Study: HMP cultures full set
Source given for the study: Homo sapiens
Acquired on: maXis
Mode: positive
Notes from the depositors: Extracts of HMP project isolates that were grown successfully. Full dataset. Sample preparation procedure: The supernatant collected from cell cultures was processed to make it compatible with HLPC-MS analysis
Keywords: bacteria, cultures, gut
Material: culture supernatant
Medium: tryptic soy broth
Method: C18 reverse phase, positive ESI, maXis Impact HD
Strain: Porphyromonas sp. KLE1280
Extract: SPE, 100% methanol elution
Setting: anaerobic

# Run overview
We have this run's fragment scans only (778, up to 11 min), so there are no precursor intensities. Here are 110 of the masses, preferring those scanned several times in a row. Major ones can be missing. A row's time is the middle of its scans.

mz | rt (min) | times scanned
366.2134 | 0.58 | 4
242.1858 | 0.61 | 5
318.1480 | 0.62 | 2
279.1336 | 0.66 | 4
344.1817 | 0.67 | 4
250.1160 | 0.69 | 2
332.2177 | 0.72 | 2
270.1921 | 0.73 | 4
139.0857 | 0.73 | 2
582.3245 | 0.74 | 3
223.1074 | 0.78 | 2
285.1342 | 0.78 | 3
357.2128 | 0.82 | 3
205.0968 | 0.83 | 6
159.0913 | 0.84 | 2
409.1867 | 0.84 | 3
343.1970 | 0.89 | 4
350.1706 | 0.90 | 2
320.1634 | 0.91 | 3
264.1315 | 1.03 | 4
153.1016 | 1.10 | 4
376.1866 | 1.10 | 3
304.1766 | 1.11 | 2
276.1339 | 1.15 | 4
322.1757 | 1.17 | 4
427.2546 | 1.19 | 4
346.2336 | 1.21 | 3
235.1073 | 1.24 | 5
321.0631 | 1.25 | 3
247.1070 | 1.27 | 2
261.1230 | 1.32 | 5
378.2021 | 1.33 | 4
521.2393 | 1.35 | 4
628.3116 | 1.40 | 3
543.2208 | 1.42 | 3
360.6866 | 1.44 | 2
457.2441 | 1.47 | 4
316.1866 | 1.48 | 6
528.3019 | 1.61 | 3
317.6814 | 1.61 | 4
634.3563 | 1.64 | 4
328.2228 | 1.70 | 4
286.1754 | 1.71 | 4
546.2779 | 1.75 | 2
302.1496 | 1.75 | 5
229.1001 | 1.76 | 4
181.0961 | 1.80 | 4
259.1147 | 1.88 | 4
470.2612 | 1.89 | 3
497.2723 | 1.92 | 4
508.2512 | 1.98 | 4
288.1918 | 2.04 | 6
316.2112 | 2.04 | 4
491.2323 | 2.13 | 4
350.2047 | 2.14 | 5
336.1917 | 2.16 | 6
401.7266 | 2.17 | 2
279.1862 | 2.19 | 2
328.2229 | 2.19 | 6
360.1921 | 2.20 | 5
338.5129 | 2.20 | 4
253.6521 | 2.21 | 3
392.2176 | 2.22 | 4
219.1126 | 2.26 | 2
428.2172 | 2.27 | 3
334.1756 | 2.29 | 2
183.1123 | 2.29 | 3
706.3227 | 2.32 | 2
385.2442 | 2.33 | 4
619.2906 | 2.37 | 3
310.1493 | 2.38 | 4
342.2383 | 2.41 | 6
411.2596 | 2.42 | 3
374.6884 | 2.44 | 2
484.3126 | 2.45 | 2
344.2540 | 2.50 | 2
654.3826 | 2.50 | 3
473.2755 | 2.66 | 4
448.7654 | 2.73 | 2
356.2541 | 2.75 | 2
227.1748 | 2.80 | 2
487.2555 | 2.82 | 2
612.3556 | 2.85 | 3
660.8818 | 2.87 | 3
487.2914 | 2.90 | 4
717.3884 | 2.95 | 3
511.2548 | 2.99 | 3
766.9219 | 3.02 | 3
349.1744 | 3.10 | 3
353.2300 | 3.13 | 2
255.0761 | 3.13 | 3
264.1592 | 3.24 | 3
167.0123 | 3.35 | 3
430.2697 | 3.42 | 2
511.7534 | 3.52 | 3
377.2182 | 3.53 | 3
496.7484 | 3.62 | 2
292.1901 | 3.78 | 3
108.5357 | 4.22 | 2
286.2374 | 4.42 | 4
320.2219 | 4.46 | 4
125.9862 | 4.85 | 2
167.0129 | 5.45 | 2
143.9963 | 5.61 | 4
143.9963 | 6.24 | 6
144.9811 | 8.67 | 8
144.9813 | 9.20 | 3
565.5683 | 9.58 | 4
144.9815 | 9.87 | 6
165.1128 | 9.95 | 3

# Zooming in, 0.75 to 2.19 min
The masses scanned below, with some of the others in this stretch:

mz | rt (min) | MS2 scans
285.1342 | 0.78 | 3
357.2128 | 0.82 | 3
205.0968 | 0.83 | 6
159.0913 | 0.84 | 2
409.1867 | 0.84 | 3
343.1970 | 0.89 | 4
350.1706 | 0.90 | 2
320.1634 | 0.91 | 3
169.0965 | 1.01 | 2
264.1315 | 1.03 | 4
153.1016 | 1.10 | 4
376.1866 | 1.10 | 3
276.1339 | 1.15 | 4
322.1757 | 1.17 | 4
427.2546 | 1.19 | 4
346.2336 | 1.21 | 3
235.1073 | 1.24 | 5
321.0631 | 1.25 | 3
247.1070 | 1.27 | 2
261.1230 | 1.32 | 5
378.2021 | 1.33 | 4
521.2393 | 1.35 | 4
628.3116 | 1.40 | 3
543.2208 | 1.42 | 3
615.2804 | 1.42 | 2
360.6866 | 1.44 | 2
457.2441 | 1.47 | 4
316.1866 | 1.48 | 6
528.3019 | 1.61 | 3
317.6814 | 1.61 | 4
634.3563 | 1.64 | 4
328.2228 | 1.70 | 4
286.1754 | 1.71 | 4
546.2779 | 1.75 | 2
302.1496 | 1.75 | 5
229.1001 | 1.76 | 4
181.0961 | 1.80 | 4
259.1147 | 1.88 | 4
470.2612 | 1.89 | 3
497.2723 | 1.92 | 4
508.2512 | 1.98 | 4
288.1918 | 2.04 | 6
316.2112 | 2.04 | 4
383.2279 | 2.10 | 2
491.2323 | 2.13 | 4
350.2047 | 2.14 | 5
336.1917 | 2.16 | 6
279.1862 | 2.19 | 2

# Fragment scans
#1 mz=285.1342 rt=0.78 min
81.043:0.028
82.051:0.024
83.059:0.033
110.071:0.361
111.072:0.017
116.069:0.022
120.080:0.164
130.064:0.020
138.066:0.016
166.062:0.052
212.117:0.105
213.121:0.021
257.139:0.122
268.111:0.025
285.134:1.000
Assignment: The ion is C15H17N4O2+. Confidence 1.00.
Candidates, with the chance of each: 0.49 CYCLO(-HIS-PHE), O=C1NC(Cc2cnc[nH]2)C(=O)NC1Cc1ccccc1 as [M+H]+; 0.14 Phe-his, NC(Cc1ccccc1)C(=O)NC(Cc1cnc[nH]1)C(=O)O as [M+H-H2O]+; 0.37 none of these
Peak assignments: 285.134 precursor; 257.139 C14H17N4O+ (loss of CO); 212.117 C13H14N3+ (loss of C2H3NO2); 138.066 C6H8N3O+ (loss of C9H9NO); 130.064 C9H8N+ (loss of C6H9N3O2); 110.071 C5H8N3+ (loss of C10H9NO2); 83.059 C4H7N2+

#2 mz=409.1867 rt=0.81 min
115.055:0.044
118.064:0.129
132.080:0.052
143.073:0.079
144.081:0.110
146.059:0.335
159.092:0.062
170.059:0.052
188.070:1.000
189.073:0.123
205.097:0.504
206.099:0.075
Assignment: The ion is C22H25N4O4+. Confidence 0.99.
Peak assignments: 205.097 C11H13N2O2+; 188.070 C11H10NO2+; 170.059 C11H8NO+; 159.092 C10H11N2+; 146.059 C9H8NO+; 144.081 C10H10N+; 132.080 C9H10N+; 118.064 C8H8N+; 115.055 C9H7+

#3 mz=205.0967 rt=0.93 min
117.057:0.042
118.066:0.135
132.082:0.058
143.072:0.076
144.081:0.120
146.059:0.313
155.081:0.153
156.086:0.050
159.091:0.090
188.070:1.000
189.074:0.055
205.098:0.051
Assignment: Level 3: C11H12N2O2 | [M+H]+ | Tryptophan or isomer | NC(Cc1c[nH]c2ccccc12)C(=O)O The isomer O=C(O)CNCc1c[nH]c2ccccc12 fits about as well.
Peak assignments: 205.098 precursor; 188.070 C11H10NO2+ (loss of NH3); 159.091 C10H11N2+ (loss of CH2O2); 146.059 C9H8NO+ (loss of C2H5NO); 144.081 C10H10N+ (loss of CH3NO2); 118.066 C8H8N+ (loss of C3H5NO2)

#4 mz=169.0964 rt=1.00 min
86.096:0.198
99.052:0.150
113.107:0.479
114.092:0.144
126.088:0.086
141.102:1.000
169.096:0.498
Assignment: The ion is C8H13N2O2+. Confidence 0.99.
Peak assignments: 169.096 precursor; 141.102 C7H13N2O+ (loss of CO); 114.092 C6H12NO+ (loss of C2HNO); 113.107 C6H13N2+ (loss of C2O2); 86.096 C5H12N+ (loss of C3HNO2)

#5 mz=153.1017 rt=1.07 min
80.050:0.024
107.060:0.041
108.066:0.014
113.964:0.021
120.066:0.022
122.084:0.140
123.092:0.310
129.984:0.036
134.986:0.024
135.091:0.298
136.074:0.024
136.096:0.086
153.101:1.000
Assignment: Ion C8H13N2O+, likely [M+H]+ of C8H12N2O; structure open. Confidence 0.94.
Peak assignments: 153.101 precursor; 136.074 C8H10NO+ (loss of NH3); 135.091 C8H11N2+ (loss of H2O); 123.092 C7H11N2+ (loss of CH2O); 122.084 C7H10N2+•; 107.060 C6H7N2+ (loss of C2H6O); 80.050 C5H6N+ (loss of C3H7NO)

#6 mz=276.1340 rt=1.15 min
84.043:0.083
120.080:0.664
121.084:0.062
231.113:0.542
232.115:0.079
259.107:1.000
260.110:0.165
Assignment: The ion is C14H18N3O3+. Confidence 1.00.
Peak assignments: 259.107 C14H15N2O3+ (loss of NH3); 231.113 C13H15N2O2+ (loss of CH3NO); 84.043 C4H6NO+ (loss of C10H12N2O2)

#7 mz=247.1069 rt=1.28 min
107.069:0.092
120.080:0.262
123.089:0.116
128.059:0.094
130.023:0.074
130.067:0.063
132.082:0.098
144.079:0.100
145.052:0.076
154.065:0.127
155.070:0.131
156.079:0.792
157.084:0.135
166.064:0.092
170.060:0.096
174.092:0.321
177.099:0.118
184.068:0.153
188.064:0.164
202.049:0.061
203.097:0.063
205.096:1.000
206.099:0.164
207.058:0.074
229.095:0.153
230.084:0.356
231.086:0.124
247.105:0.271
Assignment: The ion is C13H15N2O3+. Confidence 0.91.
Peak assignments: 247.105 precursor; 229.095 C13H13N2O2+ (loss of H2O); 205.096 C11H13N2O2+ (loss of C2H2O); 202.049 C11H8NO3+ (loss of C2H7N); 174.092 C11H12NO+ (loss of C2H3NO2); 170.060 C11H8NO+ (loss of C2H7NO2); 166.064 C12H8N+; 155.070 C8H11O3+ (loss of C5H4N2); 154.065 C11H8N+ (loss of C2H7NO3); 144.079 C10H10N+ (loss of C3H5NO3)

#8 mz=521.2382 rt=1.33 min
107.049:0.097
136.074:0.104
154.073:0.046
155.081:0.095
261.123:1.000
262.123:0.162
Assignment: The ion is C28H33N4O6+. Confidence 1.00.
Peak assignments: 262.123 C18H16NO+; 261.123 C14H17N2O3+; 155.081 C7H11N2O2+; 136.074 C6H8N4+•; 107.049 C7H7O+

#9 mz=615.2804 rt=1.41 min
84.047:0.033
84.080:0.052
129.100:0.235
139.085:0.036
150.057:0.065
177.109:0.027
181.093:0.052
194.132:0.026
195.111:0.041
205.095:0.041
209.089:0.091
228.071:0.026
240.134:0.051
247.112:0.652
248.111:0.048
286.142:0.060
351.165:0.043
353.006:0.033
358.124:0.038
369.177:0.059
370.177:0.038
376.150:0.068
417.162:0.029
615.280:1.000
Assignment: Ion C26H43N6O9S+, likely [M+H]+ of C26H42N6O9S; structure open. Confidence 0.91. Class: Polypeptides.
Candidates for C26H42N6O9S [M+H]+, with the chance of each: 0.23 CSCCC(NC(=O)C1CCCN1C(=O)C(CCC(=O)O)NC(=O)C(CCCCN)NC(=O)C1CCC(=O)N1)C(=O)O (in silico); 0.77 none of these
Peak assignments: 615.280 precursor; 358.124 C14H20N3O8+; 240.134 C11H18N3O3+; 195.111 C10H15N2O2+; 194.132 C7H20N3OS+; 181.093 C4H13N4O4+; 139.085 C7H11N2O+; 84.080 C5H10N+

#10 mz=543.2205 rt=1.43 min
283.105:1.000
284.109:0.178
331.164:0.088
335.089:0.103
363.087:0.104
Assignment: The ion is C28H32N4NaO6+. Confidence 0.98.
Peak assignments: 363.087 C21H15O6+ (loss of C7H17N4Na)

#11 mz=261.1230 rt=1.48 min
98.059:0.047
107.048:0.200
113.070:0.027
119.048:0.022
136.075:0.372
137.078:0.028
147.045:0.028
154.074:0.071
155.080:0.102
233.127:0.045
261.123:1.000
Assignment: Putatively cyclo(tyrosyl-prolyl) (C14H16N2O3, [M+H]+): Oc1ccc(CC2N=C(O)C3CCCN3C2=O)cc1.
Peak assignments: 261.123 precursor; 233.127 C13H17N2O2+ (loss of CO); 155.080 C7H11N2O2+ from *C1N=C(O)C2CCCN2C1=O; 154.074 C7H10N2O2+•; 147.045 C9H7O2+ (loss of C5H10N2O); 136.075 C8H10NO+ tyrosine immonium; 119.048 C8H7O+ (loss of C6H10N2O2); 113.070 C5H9N2O+ (loss of C9H8O2); 107.048 C7H7O+ hydroxybenzyl; 98.059 C5H8NO+ (loss of C9H9NO2)

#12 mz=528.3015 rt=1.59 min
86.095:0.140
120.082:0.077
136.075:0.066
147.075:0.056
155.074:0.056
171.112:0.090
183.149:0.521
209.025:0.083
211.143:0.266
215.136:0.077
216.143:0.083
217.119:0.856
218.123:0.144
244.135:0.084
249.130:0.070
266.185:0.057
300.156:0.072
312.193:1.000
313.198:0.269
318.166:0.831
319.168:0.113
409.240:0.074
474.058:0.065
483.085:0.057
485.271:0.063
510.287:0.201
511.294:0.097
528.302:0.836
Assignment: Ion C24H42N5O8+, likely [M+H]+ of C24H41N5O8; structure open. Confidence 0.95.
Candidates for C24H41N5O8 [M+H]+, with the chance of each: 0.08 CCC(C)C(NC(=O)C1CCCN1)C(=O)NC(C(=O)N1CCCC1C(=O)NC(C(=O)O)C(C)O)C(C)O (in silico); 0.05 CC(C)CC(NC(=O)C1CCCN1)C(=O)NC(C(=O)N1CCCC1C(=O)NC(C(=O)O)C(C)O)C(C)O (in silico); 0.87 none of these
Peak assignments: 528.302 precursor; 318.166 C13H24N3O6+; 300.156 C13H22N3O5+; 266.185 C14H24N3O2+; 217.119 C9H17N2O4+; 211.143 C11H19N2O2+; 183.149 C10H19N2O+; 171.112 C8H15N2O2+; 136.075 C8H10NO+

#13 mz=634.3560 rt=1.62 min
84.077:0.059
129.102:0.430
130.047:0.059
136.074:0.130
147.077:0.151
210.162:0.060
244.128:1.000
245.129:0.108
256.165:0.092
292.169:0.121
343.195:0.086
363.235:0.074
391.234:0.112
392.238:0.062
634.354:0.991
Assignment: Ion C30H48N7O8+, likely [M+H]+ of C30H47N7O8; structure open. Confidence 0.96. Class: Carboxylic acids and derivatives.
Candidates for C30H47N7O8 [M+H]+, with the chance of each: 0.21 CC(C)C(NC(=O)C(CCCCN)NC(=O)C(N)Cc1ccc(O)cc1)C(=O)N1CCCC1C(=O)NC(CCC(N)=O)C(=O)O (in silico); 0.04 CC(C)C(NC(=O)C(Cc1ccc(O)cc1)NC(=O)C(N)CCCCN)C(=O)N1CCCC1C(=O)NC(CCC(N)=O)C(=O)O (in silico); 0.75 none of these
Peak assignments: 634.354 precursor; 292.169 C20H22NO+; 256.165 C12H22N3O3+; 147.077 C5H11N2O3+; 136.074 C8H10NO+; 129.102 C6H13N2O+

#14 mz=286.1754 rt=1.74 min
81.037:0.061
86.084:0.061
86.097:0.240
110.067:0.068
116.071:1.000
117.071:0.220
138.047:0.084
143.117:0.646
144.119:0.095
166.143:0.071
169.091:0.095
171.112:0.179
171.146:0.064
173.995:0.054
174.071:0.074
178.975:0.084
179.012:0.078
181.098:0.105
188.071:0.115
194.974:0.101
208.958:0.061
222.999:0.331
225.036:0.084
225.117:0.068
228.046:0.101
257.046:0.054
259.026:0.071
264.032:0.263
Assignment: Ion C13H24N3O4+, likely [M+H]+ of C13H23N3O4; structure open. Confidence 0.97.
Candidates for C13H23N3O4 [M+H]+, with the chance of each: 0.14 Gly-Leu-Pro, CC(C)CC(NC(=O)CN)C(=O)N1CCCC1C(=O)O; 0.13 CC(C)CC(N)C(=O)NCC(=O)N1CCCC1C(=O)O; 0.11 Gly-Ile-Pro, CCC(C)C(NC(=O)CN)C(=O)N1CCCC1C(=O)O; 0.11 Ala-Val-Pro, CC(N)C(=O)NC(C(=O)N1CCCC1C(=O)O)C(C)C; 0.10 Ile-Gly-Pro, CCC(C)C(N)C(=O)NCC(=O)N1CCCC1C(=O)O; 0.41 none of these
Peak assignments: 181.098 C9H13N2O2+ (loss of C4H11NO2); 171.112 C8H15N2O2+ (loss of C5H9NO2); 143.117 C7H15N2O+ (loss of C6H9NO3); 116.071 C5H10NO2+ (loss of C8H14N2O2); 86.097 C5H12N+

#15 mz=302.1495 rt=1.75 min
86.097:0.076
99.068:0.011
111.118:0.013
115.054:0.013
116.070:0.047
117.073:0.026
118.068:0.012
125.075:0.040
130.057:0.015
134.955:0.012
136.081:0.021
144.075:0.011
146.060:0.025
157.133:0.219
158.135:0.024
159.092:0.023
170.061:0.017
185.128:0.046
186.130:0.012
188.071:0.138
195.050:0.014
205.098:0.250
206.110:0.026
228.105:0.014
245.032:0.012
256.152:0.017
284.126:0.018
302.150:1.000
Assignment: Ion C16H20N3O3+, likely [M+H]+ of C16H19N3O3; structure open. Confidence 0.91. Class: Carboxylic acids and derivatives.
Candidates for C16H19N3O3 [M+H]+, with the chance of each: 0.41 prolyltryptophan, O=C(O)C(Cc1c[nH]c2ccccc12)NC(=O)C1CCCN1; 0.59 none of these
Peak assignments: 302.150 precursor; 205.098 C11H13N2O2+ (loss of C5H7NO); 188.071 C11H10NO2+ (loss of C5H10N2O); 170.061 C11H8NO+ (loss of C5H12N2O2); 159.092 C10H11N2+ (loss of C6H9NO3); 146.060 C9H8NO+ (loss of C7H12N2O2); 116.070 C5H10NO2+ (loss of C11H10N2O); 115.054 C9H7+ (loss of C7H13N3O3); 86.097 C5H12N+

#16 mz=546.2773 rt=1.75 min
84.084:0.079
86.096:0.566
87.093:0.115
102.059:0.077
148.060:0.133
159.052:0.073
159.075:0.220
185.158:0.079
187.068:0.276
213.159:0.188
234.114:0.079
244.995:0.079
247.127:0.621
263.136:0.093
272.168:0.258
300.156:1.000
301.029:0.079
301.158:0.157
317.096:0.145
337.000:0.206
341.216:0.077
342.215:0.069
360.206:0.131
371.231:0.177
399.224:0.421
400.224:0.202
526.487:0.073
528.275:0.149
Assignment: Ion C23H40N5O10+, likely [M+H]+ of C23H39N5O10; structure open. Confidence 0.91.
Peak assignments: 400.224 C22H30N3O4+; 360.206 C11H30N5O8+ (loss of C12H10O2); 342.215 C20H28N3O2+; 317.096 C12H17N2O8+; 301.029 C10H9N2O9+; 213.159 C11H21N2O2+; 187.068 C5H9N5O3+•; 159.075 C6H11N2O3+; 159.052 C4H7N4O3+; 148.060 C5H10NO4+; 86.096 C5H12N+

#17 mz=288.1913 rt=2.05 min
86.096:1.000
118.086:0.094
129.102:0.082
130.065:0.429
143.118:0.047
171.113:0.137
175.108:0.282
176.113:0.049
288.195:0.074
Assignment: Ion C13H26N3O4+, likely [M+H]+ of C13H25N3O4; structure open. Confidence 0.95.
Candidates for C13H25N3O4 [M+H]+, with the chance of each: 0.10 Gly-Val-Leu, CC(C)CC(NC(=O)C(NC(=O)CN)C(C)C)C(=O)O; 0.08 Gly-Leu-Val, CC(C)CC(NC(=O)CN)C(=O)NC(C(=O)O)C(C)C; 0.07 Leu-Gly-Val, CC(C)CC(N)C(=O)NCC(=O)NC(C(=O)O)C(C)C; 0.06 Gly-Ile-Val, CCC(C)C(NC(=O)CN)C(=O)NC(C(=O)O)C(C)C; 0.05 Gly-Val-Ile, CCC(C)C(NC(=O)C(NC(=O)CN)C(C)C)C(=O)O; 0.64 none of these
Peak assignments: 175.108 C7H15N2O3+ (loss of C6H11NO); 171.113 C8H15N2O2+ (loss of C5H11NO2); 143.118 C7H15N2O+ (loss of C6H11NO3); 130.065 C9H8N+; 129.102 C6H13N2O+ (loss of C7H13NO3); 118.086 C5H12NO2+ (loss of C8H14N2O2); 86.096 C5H12N+

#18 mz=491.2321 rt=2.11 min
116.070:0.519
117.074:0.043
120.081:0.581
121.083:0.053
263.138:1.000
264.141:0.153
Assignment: The ion is C24H35N4O5S+. Confidence 0.99.
Peak assignments: 263.138 C14H19N2O3+; 116.070 C5H10NO2+

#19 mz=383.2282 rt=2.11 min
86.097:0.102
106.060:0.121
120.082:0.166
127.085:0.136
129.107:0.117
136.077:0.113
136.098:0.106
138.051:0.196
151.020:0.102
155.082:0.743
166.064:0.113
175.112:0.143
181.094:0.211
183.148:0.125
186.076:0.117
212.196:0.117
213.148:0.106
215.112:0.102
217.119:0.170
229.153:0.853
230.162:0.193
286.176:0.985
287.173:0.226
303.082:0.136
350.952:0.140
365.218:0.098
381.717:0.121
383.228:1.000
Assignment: Ion C18H31N4O5+, likely [M+H]+ of C18H30N4O5; structure open. Confidence 0.99. Class: Polypeptides.
Candidates for C18H30N4O5 [M+H]+, with the chance of each: 0.09 CCC(C)C(NC(=O)C1CCCN1C(=O)CNC(=O)C1CCCN1)C(=O)O (in silico); 0.08 CC(C)CC(NC(=O)C1CCCN1C(=O)CNC(=O)C1CCCN1)C(=O)O (in silico); 0.83 none of these
Peak assignments: 383.228 precursor; 365.218 C18H29N4O4+ (loss of H2O); 287.173 C17H23N2O2+; 286.176 C13H24N3O4+ (loss of C5H7NO); 229.153 C11H21N2O3+ (loss of C7H10N2O2); 217.119 C9H17N2O4+ (loss of C9H14N2O); 215.112 C8H15N4O3+ (loss of C10H16O2); 213.148 C12H21O3+ (loss of C6H10N4O2); 186.076 C8H12NO4+ (loss of C10H19N3O); 183.148 C10H19N2O+; 175.112 C12H15O+; 166.064 C12H8N+; 155.082 C7H11N2O2+; 136.098 C8H12N2+•; 127.085 C6H11N2O+; 86.097 C5H12N+

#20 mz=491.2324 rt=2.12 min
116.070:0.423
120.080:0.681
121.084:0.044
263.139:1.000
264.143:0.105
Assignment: The ion is C24H35N4O5S+. Confidence 0.99. Class: Polypeptides.
Peak assignments: 263.139 C14H19N2O3+; 116.070 C5H10NO2+

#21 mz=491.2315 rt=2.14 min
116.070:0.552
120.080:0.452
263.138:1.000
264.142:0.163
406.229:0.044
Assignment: Ion C24H35N4O5S+, likely [M+H]+ of C24H34N4O5S; structure open. Confidence 0.97.
Candidates for C24H34N4O5S [M+H]+, with the chance of each: 0.15 CSCCC(NC(=O)C1CCCN1)C(=O)NC(Cc1ccccc1)C(=O)N1CCCC1C(=O)O (in silico); 0.85 none of these
Peak assignments: 263.138 C14H19N2O3+; 116.070 C5H10NO2+

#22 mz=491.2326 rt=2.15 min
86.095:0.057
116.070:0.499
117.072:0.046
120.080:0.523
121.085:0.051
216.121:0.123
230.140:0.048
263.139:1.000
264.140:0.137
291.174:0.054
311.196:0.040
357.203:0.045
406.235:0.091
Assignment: Ion C24H35N4O5S+, likely [M+H]+ of C24H34N4O5S; structure open. Confidence 0.93.
Candidates for C24H34N4O5S [M+H]+, with the chance of each: 0.15 CSCCC(NC(=O)C1CCCN1)C(=O)NC(Cc1ccccc1)C(=O)N1CCCC1C(=O)O (in silico); 0.85 none of these
Peak assignments: 357.203 C22H29O4+ (loss of C2H6N4OS); 311.196 C16H27N2O4+ (loss of C8H8N2OS); 263.139 C14H19N2O3+; 116.070 C5H10NO2+

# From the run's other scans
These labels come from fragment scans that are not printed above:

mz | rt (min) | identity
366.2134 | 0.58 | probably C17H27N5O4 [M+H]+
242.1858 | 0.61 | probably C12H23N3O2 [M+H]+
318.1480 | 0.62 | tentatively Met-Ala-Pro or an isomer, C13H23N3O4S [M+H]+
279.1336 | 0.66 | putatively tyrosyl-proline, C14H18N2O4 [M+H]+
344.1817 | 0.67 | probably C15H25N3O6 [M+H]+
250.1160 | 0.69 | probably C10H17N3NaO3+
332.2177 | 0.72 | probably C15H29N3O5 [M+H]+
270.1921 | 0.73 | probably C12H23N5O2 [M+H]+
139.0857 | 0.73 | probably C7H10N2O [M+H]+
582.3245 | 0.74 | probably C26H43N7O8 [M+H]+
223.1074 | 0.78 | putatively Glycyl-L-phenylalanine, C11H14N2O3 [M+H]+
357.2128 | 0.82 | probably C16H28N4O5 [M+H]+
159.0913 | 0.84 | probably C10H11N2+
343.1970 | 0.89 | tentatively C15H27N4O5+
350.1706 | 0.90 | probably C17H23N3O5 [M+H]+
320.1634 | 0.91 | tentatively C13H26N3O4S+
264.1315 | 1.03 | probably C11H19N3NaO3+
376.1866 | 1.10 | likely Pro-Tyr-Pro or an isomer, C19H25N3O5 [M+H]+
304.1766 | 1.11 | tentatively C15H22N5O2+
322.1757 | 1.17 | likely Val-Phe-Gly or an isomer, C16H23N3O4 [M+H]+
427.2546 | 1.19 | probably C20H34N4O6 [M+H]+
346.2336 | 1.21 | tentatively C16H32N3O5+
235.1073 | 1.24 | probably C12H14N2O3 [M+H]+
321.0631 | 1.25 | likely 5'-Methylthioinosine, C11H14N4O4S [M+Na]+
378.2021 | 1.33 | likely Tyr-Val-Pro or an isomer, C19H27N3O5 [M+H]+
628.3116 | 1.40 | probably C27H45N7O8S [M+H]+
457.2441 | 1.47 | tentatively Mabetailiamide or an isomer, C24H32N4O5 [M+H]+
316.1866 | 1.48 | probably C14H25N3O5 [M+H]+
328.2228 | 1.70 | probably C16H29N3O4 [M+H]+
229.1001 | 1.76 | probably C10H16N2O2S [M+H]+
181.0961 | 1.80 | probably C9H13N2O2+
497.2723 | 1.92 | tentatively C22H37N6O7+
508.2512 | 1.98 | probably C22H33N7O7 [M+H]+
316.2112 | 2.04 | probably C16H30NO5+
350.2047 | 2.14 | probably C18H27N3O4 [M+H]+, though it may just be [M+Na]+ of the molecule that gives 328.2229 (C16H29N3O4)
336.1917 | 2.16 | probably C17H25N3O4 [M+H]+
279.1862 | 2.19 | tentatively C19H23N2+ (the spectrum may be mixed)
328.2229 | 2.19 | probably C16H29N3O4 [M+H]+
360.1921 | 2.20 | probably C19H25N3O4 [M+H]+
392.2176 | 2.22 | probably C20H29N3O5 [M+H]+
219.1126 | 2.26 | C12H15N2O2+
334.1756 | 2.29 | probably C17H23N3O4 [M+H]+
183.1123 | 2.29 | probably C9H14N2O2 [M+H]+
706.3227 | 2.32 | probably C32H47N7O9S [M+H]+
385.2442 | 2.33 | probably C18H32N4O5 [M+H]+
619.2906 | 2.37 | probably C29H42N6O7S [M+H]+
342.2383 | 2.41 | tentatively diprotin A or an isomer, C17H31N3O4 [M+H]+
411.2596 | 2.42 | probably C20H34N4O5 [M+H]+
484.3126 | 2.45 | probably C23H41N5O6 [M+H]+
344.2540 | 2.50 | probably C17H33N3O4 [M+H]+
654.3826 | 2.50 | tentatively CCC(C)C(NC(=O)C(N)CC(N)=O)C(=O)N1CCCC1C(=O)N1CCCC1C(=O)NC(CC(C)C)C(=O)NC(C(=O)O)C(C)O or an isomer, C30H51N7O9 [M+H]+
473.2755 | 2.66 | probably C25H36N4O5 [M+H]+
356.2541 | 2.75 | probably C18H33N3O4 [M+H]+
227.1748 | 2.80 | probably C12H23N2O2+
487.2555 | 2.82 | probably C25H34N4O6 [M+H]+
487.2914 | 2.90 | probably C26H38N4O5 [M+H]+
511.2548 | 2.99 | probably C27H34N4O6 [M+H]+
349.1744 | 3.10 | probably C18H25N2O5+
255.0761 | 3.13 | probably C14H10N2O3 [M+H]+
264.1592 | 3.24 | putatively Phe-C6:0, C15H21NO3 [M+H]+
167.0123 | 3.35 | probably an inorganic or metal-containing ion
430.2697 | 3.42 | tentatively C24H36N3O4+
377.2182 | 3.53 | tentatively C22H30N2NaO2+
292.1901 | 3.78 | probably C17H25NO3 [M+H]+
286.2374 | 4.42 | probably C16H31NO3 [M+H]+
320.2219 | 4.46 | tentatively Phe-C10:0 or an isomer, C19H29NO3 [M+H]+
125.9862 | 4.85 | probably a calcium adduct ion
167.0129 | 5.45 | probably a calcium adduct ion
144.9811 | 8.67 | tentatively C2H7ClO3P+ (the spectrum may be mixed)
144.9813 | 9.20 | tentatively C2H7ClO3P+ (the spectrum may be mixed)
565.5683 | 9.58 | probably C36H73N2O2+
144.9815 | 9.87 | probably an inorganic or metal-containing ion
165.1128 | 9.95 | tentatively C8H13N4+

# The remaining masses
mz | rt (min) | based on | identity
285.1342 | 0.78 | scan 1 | C15H17N4O2+
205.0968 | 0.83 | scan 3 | tentatively Tryptophan or an isomer, C11H12N2O2 [M+H]+
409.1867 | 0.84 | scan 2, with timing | probably [2M+H]+ of the molecule that gives 205.0968 (tentatively Tryptophan or an isomer)
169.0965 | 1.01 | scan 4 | C8H13N2O2+
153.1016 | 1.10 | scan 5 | probably C8H12N2O [M+H]+
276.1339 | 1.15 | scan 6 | C14H18N3O3+
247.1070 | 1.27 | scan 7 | C13H15N2O3+
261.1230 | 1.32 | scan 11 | putatively cyclo(tyrosyl-prolyl), C14H16N2O3 [M+H]+
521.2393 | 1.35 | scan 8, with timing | probably [2M+H]+ of the molecule that gives 261.1230 (putatively cyclo(tyrosyl-prolyl))
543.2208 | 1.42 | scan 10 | C28H32N4NaO6+
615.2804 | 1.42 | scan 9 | probably C26H42N6O9S [M+H]+
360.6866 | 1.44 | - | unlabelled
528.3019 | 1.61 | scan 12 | probably C24H41N5O8 [M+H]+
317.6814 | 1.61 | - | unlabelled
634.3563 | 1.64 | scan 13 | probably C30H47N7O8 [M+H]+
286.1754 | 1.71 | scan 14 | probably C13H23N3O4 [M+H]+
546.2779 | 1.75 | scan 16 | probably C23H39N5O10 [M+H]+
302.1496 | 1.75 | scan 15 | probably C16H19N3O3 [M+H]+
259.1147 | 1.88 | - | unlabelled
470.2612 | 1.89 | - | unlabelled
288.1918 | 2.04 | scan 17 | probably C13H25N3O4 [M+H]+
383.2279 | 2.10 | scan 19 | probably C18H30N4O5 [M+H]+
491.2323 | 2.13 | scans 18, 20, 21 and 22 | probably C24H34N4O5S [M+H]+
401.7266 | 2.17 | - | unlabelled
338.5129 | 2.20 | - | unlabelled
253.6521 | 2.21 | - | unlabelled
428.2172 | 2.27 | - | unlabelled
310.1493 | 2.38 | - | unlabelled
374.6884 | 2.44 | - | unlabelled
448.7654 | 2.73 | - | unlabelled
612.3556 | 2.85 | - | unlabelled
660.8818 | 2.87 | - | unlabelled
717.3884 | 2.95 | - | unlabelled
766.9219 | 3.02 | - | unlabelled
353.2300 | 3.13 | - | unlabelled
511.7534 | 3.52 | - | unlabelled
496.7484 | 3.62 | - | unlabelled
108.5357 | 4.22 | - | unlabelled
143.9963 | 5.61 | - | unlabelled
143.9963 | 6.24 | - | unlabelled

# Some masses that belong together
- At 0.83 min, 2 masses probably come from one molecule, tentatively Tryptophan or an isomer (C11H12N2O2): 205.0968 [M+H]+ and 409.1867 [2M+H]+.
- At 1.32 min, 2 masses probably come from one molecule, putatively cyclo(tyrosyl-prolyl) (C14H16N2O3): 261.1230 [M+H]+ and 521.2393 [2M+H]+.